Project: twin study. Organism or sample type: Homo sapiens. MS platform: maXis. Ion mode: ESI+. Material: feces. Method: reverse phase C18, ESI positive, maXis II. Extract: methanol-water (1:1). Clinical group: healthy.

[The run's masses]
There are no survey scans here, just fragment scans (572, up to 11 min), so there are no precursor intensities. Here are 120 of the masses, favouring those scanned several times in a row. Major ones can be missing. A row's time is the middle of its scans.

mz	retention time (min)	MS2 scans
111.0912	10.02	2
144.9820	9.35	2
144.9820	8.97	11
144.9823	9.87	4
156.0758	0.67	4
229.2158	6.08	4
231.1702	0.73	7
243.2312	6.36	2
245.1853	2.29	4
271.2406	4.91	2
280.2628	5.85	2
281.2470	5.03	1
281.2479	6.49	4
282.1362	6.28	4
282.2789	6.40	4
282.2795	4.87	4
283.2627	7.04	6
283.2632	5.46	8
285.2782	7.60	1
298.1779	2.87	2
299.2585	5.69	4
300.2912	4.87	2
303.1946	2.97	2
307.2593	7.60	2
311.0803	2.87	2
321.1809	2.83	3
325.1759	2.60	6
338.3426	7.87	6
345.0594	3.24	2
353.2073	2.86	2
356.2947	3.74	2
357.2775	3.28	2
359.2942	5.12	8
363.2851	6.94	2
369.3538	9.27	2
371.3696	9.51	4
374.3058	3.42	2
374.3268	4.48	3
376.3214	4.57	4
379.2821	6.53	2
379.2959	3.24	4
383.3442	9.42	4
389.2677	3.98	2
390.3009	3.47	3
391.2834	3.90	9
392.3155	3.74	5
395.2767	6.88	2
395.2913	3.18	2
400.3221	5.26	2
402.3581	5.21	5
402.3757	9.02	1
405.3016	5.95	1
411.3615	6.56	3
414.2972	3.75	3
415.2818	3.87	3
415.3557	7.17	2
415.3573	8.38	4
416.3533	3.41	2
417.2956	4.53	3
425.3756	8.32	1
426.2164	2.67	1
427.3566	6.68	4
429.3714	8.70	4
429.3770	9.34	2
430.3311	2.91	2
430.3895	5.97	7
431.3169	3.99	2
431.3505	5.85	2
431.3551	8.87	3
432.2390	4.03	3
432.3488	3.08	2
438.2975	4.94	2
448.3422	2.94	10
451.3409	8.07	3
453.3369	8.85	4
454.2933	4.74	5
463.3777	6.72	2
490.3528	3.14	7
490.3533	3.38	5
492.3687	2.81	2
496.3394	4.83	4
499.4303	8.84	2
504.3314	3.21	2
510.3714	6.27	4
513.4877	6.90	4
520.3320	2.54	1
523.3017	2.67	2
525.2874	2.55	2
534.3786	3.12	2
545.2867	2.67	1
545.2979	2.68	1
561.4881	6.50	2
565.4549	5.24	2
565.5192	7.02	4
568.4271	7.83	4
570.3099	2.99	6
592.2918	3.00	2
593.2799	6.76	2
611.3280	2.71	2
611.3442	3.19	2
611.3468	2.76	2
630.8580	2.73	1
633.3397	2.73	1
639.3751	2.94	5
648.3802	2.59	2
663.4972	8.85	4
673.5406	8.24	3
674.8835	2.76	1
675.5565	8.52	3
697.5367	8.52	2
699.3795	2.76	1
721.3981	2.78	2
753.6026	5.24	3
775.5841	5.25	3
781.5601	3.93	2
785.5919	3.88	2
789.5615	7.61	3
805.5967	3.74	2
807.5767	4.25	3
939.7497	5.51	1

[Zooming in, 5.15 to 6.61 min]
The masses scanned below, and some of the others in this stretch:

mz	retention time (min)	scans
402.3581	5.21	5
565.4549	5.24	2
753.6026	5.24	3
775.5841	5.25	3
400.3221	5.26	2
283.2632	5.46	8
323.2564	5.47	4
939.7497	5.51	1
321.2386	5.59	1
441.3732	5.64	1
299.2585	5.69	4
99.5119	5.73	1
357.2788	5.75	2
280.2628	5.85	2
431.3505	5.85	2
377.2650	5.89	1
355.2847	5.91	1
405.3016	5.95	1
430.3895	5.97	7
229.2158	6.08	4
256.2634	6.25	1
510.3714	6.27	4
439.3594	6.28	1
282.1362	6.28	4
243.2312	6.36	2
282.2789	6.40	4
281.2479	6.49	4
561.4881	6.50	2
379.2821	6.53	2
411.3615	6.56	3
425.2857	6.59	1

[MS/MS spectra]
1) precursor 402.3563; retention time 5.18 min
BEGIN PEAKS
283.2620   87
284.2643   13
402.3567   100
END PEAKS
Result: Likely 2-hexadecanoyloxyethyl-bis(2-hydroxyethyl)-methylazanium, CCCCCCCCCCCCCCCC(=O)OCC[N+](C)(CCO)CCO or a close isomer (C23H48NO4, [M]+).
Fragment ions:
283.2620 C18H35O2+ (loss of C5H13NO2)
402.3567 precursor

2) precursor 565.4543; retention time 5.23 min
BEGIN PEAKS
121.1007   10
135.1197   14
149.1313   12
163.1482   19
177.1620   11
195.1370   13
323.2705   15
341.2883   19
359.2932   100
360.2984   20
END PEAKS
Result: Small ions: 163.1482 C12H19+, 149.1313 C11H17+, 121.1007 C9H13+. No confident formula. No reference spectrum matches.

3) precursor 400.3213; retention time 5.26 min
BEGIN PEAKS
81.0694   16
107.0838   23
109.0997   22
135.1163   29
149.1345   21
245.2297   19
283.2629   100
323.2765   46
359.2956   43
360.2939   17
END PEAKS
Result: Best ion formula, uncertain: C26H42NO2+.

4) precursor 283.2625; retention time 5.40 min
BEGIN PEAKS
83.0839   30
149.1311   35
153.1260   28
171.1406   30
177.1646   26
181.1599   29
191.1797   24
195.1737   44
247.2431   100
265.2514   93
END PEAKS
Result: Composition C18H35O2+; not identified further. This scan alone may not settle the call.

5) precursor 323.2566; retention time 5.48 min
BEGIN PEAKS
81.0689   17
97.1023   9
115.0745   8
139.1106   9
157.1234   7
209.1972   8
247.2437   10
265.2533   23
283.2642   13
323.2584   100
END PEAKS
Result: Best ion formula, uncertain: C20H35O3+. This scan alone may not settle the call.

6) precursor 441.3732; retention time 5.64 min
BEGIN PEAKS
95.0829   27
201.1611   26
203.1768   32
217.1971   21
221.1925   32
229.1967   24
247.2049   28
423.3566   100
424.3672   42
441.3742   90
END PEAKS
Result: No confident formula. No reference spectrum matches.

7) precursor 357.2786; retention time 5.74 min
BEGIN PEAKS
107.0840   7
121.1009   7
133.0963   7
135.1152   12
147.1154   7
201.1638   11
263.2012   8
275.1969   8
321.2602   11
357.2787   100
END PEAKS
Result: Composition C24H37O2+; not identified further.

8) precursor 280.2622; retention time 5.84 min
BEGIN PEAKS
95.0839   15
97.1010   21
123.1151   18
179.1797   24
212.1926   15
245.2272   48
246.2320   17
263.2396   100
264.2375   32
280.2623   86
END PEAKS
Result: Best ion formula, uncertain: C18H34NO+.

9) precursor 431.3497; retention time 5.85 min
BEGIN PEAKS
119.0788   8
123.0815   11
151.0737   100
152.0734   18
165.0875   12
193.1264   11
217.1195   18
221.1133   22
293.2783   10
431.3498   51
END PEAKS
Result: Best ion formula, uncertain: C28H47O3+. This scan alone may not settle the call.
Fragment ions:
151.0737 C9H11O2+
431.3498 precursor

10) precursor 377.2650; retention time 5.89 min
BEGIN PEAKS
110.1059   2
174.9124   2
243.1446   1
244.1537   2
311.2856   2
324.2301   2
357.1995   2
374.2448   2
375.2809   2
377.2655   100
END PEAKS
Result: Best ion formula, uncertain: C21H38NaO4+. This scan alone may not settle the call.

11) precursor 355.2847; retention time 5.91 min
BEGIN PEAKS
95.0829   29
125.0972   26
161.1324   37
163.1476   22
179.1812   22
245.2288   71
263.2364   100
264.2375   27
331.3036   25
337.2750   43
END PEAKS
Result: Likely the lipid MG 18:2 (C21H38O4, [M+H]+).

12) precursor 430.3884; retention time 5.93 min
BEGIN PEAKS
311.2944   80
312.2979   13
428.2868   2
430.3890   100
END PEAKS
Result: [M]+ of C25H52NO4; a weak lead is bis(2-hydroxyethyl)-methyl-(2-octadecanoyloxyethyl)azanium, CCCCCCCCCCCCCCCCCC(=O)OCC[N+](C)(CCO)CCO or something close to it.
Fragment ions:
311.2944 C20H39O2+ (loss of C5H13NO2)
430.3890 precursor

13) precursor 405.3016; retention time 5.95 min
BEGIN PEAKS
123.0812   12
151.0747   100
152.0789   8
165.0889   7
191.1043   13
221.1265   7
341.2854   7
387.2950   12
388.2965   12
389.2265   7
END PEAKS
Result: Composition C25H41O4+; not identified further. This scan alone may not settle the call.
Candidates for C25H40O4 [M+H]+, with the chance of each:
11'-Carboxy-gamma-chromanol, Cc1c(O)cc2c(c1C)OC(C)(CCCC(C)CCCC(C)CCC(=O)O)CC2 29%
CCCCCCC(C)(C)c1cc(O)c2c(c1)OC(C)(CO)C1CCC(CO)CC21 3%
other 68%
Fragment ions:
151.0747 C9H11O2+
388.2965 C25H40O3+•

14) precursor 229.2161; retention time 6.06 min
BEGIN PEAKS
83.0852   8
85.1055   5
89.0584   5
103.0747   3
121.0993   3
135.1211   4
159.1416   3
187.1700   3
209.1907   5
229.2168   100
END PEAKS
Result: Small ions: 89.0584 C4H9O2+, 83.0852 C6H11+. Possible markers: 89.0584 (polyethylene glycol unit). No confident formula. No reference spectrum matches.

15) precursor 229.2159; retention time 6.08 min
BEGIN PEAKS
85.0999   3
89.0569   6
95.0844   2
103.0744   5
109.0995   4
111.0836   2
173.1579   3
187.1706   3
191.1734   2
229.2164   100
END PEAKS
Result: Composition C14H29O2+; not identified further.

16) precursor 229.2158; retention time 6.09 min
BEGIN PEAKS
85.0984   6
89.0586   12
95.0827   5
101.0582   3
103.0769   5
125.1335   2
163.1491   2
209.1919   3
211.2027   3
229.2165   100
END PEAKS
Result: C14H29O2+; most likely C14H28O2 as [M+H]+. No structure assigned.

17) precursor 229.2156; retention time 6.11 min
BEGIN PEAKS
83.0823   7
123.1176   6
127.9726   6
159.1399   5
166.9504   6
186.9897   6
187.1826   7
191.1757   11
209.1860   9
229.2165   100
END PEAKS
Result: Best ion formula, uncertain: C14H29O2+. This scan alone may not settle the call.

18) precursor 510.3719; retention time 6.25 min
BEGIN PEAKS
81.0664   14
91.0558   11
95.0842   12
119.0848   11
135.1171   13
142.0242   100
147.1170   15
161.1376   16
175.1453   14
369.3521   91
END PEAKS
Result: Best ion formula, uncertain: C29H53NO4P+.

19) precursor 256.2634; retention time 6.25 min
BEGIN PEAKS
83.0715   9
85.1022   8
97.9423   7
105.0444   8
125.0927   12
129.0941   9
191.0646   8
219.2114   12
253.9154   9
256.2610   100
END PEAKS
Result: Best ion formula, uncertain: C16H34NO+. This scan alone may not settle the call.

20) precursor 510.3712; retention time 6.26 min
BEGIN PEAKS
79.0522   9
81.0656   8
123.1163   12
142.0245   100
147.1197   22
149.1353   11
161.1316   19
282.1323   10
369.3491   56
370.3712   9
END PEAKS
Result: Composition C29H53NO4P+; not identified further. Much of the strong signal is not assigned to this ion.

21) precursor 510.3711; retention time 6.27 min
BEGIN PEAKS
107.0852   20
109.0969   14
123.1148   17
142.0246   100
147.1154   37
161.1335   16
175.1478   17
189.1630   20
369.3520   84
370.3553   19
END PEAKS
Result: [M+H]+ of C29H52NO4P; best candidate, uncertain: CC(C)CCCC(C)C1CCC2C3CC=C4CC(OP(=O)(O)OCCN)CCC4(C)C3CCC12C.
Candidates for C29H52NO4P [M+H]+, with the chance of each:
CC(C)CCCC(C)C1CCC2C3CC=C4CC(OP(=O)(O)OCCN)CCC4(C)C3CCC12C 53%
CC(C)CCCC(C)C1CCC2C3CC=C4CC(NCCOP(=O)(O)O)CCC4(C)C3CCC12C (in silico) 4%
other 43%
Fragment ions:
107.0852 C8H11+
142.0246 C2H9NO4P+
147.1154 C11H15+
175.1478 C13H19+
189.1630 C14H21+

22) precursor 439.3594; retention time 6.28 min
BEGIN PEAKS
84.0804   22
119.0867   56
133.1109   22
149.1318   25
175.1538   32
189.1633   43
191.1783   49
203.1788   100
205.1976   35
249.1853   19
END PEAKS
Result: Small ions: 149.1318 C11H17+, 84.0804 C5H10N+. Possible markers: 84.0804 (lysine or pipecolate immonium). No confident formula. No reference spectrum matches.

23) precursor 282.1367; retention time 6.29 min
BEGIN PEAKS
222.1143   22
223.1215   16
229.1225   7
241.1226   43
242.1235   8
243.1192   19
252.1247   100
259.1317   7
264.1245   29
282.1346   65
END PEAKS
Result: Neutral losses: H2O to 264.1245, CH2O to 252.1247. Tentative formulas, best first: C14H21ClN3O+, score 0.66. If right, neutral C14H20ClN3O, [M+H]+. Assuming C14H21ClN3O+: assigned ions: 264.1245 C14H19ClN3+, 252.1247 C13H19ClN3+. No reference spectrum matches.

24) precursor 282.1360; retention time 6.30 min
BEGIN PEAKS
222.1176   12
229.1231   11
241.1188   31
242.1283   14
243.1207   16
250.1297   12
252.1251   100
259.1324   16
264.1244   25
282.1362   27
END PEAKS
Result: Neutral losses: H2O to 264.1244, CH2O to 252.1251. No confident formula. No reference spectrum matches.

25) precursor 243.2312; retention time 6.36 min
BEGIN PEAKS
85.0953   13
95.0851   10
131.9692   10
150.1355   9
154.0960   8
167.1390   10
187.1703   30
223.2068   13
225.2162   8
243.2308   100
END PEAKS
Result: Best ion formula, uncertain: C15H31O2+.

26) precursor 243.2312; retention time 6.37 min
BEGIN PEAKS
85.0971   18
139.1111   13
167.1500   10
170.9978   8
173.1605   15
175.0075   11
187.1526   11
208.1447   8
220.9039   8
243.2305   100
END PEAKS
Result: Composition C15H31O2+; not identified further. This scan alone may not settle the call.

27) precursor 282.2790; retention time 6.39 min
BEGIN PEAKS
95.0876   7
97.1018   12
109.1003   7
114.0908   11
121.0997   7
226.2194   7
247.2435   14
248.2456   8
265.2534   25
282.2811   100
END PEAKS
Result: Small ions: 109.1003 C8H13+. No confident formula. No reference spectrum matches.

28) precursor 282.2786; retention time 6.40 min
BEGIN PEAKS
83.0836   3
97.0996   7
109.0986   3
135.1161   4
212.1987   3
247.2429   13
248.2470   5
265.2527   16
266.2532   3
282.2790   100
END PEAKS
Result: Tentatively the lipid FA 18:1 amide (C18H35NO, [M+H]+).
Fragment ions:
97.0996 C7H13+ (loss of C11H23NO)
135.1161 C10H15+
212.1987 C13H26NO+ (loss of C5H10)
265.2527 C18H33O+ (loss of NH3)
282.2790 precursor

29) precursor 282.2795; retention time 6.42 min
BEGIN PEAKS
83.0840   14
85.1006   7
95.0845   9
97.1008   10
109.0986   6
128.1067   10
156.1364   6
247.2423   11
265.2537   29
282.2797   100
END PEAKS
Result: Neutral losses: H2O + NH3 to 247.2423. Small ions: 128.1067 C7H14NO+, 97.1008 C7H13+, 95.0845 C7H11+, 85.1006 C6H13+. No confident formula. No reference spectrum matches.

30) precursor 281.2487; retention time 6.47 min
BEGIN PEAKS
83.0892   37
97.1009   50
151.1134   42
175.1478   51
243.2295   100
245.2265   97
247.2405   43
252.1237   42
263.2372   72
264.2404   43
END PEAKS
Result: Best ion formula, uncertain: C18H33O2+. Much of the strong signal is not assigned to this ion.

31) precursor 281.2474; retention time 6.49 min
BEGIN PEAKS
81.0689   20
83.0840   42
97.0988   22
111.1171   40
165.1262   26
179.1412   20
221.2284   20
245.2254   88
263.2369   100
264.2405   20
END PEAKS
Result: C18H33O2+; most likely C18H32O2 as [M+H]+. No structure assigned. Class: Fatty Acyls.
Fragment ions:
81.0689 C6H9+
83.0840 C6H11+ (loss of C12H22O2)
111.1171 C8H15+ (loss of C10H18O2)
165.1262 C11H17O+ (loss of C7H16O)
179.1412 C12H19O+ (loss of C6H14O)
245.2254 C18H29+ (loss of 2 H2O)
263.2369 C18H31O+ (loss of H2O)

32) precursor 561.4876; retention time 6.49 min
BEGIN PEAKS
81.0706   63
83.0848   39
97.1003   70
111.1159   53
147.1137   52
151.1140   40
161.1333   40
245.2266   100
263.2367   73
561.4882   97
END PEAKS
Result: Elutes with scan 31, and the two masses fit one molecule, C18H32O2, as [M+H]+ there and [2M+H]+ here. The ion is then C36H65O4+.

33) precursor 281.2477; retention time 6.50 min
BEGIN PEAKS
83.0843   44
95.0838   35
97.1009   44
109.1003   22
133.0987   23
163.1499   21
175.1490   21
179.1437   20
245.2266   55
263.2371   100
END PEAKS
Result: C18H33O2+; most likely C18H32O2 as [M+H]+. No structure assigned.
Fragment ions:
83.0843 C6H11+ (loss of C12H22O2)
97.1009 C7H13+ (loss of C11H20O2)
109.1003 C8H13+ (loss of C10H20O2)
245.2266 C18H29+ (loss of 2 H2O)
263.2371 C18H31O+ (loss of H2O)

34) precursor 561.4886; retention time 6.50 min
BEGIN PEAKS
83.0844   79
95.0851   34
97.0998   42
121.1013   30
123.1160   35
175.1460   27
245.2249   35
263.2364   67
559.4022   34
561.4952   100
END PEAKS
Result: Appears at about the same time as scan 31, and together they fit one molecule, C18H32O2, as [M+H]+ there and [2M+H]+ here. Going by this scan only: Small ions: 123.1160 C9H15+, 121.1013 C9H13+, 97.0998 C7H13+, 95.0851 C7H11+, 83.0844 C6H11+. Tentative formulas, best first: C36H65O4+, score 0.49. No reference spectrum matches.

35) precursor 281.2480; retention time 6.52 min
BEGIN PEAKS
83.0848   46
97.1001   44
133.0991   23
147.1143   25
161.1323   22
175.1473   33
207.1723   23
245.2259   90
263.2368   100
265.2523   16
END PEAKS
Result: C18H33O2+; most likely C18H32O2 as [M+H]+. No structure assigned. Class: Fatty Acyls.
Fragment ions:
83.0848 C6H11+ (loss of C12H22O2)
97.1001 C7H13+ (loss of C11H20O2)
207.1723 C14H23O+ (loss of C4H10O)
245.2259 C18H29+ (loss of 2 H2O)
263.2368 C18H31O+ (loss of H2O)

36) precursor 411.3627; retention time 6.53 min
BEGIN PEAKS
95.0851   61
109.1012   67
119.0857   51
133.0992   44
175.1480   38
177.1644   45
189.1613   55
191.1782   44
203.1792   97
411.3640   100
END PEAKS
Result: Tentative formulas, best first: C29H47O+, score 0.92. Assuming C29H47O+: assigned ions: 203.1792 C15H23+, 191.1782 C14H23+, 175.1480 C13H19+, 119.0857 C9H11+, 109.1012 C8H13+, 95.0851 C7H11+. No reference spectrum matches.

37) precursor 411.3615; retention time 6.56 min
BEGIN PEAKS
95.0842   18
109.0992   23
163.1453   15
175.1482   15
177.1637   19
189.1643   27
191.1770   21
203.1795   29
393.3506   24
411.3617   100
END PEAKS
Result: C29H47O+; most likely C29H46O as [M+H]+. No structure assigned.

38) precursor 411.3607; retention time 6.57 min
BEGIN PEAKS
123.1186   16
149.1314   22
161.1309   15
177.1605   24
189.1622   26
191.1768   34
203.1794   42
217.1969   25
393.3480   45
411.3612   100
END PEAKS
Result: C29H47O+; most likely C29H46O as [M+H]+. No structure assigned.
Candidates for C29H46O [M+H]+, with the chance of each:
CC1(C)CCC2CCC3(C)C(=CCC4C5(C)CCC(=O)C(C)(C)C5CCC43C)C2C1 12%
other 88%
Fragment ions:
149.1314 C11H17+
161.1309 C12H17+
189.1622 C14H21+
203.1794 C15H23+
393.3480 C29H45+ (loss of H2O)
411.3612 precursor

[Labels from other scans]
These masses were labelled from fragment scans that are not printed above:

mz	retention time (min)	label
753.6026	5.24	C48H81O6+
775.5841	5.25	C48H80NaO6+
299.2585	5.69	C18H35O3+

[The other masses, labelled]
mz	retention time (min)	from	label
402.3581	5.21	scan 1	likely 2-hexadecanoyloxyethyl-bis(2-hydroxyethyl)-methylazanium or an isomer, C23H48NO4 [M]+, usually a lab contaminant
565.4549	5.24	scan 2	unknown
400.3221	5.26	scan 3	tentatively C26H42NO2+
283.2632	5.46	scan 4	probably C18H35O2+
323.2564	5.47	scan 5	tentatively C20H35O3+
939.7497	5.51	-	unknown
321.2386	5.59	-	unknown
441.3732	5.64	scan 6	unknown
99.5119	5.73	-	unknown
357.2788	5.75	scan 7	probably C24H37O2+
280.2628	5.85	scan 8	tentatively C18H34NO+
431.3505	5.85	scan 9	tentatively C28H47O3+
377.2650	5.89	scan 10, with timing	probably [M+Na]+ of the molecule that gives 355.2847 (likely MG 18:2)
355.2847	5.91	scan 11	likely MG 18:2, C21H38O4 [M+H]+
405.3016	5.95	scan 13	probably C25H41O4+
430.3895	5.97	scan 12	tentatively bis(2-hydroxyethyl)-methyl-(2-octadecanoyloxyethyl)azanium or an isomer, C25H52NO4 [M]+, usually a lab contaminant
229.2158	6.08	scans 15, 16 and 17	probably C14H28O2 [M+H]+
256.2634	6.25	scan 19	tentatively C16H34NO+
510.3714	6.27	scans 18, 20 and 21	tentatively CC(C)CCCC(C)C1CCC2C3CC=C4CC(OP(=O)(O)OCCN)CCC4(C)C3CCC12C, C29H52NO4P [M+H]+
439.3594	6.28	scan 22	unknown
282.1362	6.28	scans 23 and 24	unknown
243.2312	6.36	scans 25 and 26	tentatively C15H31O2+
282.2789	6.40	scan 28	tentatively FA 18:1 amide, C18H35NO [M+H]+, usually a lab contaminant
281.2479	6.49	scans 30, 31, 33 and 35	probably C18H32O2 [M+H]+
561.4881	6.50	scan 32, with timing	probably [2M+H]+ of the molecule that gives 281.2479 (C18H32O2)
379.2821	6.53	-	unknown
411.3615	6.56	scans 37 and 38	probably C29H46O [M+H]+
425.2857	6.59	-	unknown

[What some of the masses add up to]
- At 5.91 min, 2 masses probably come from one molecule, likely MG 18:2 (C21H38O4): 355.2847 [M+H]+ and 377.2650 [M+Na]+.
- At 6.49 min, 2 masses probably come from one molecule, C18H32O2: 281.2479 [M+H]+ and 561.4881 [2M+H]+.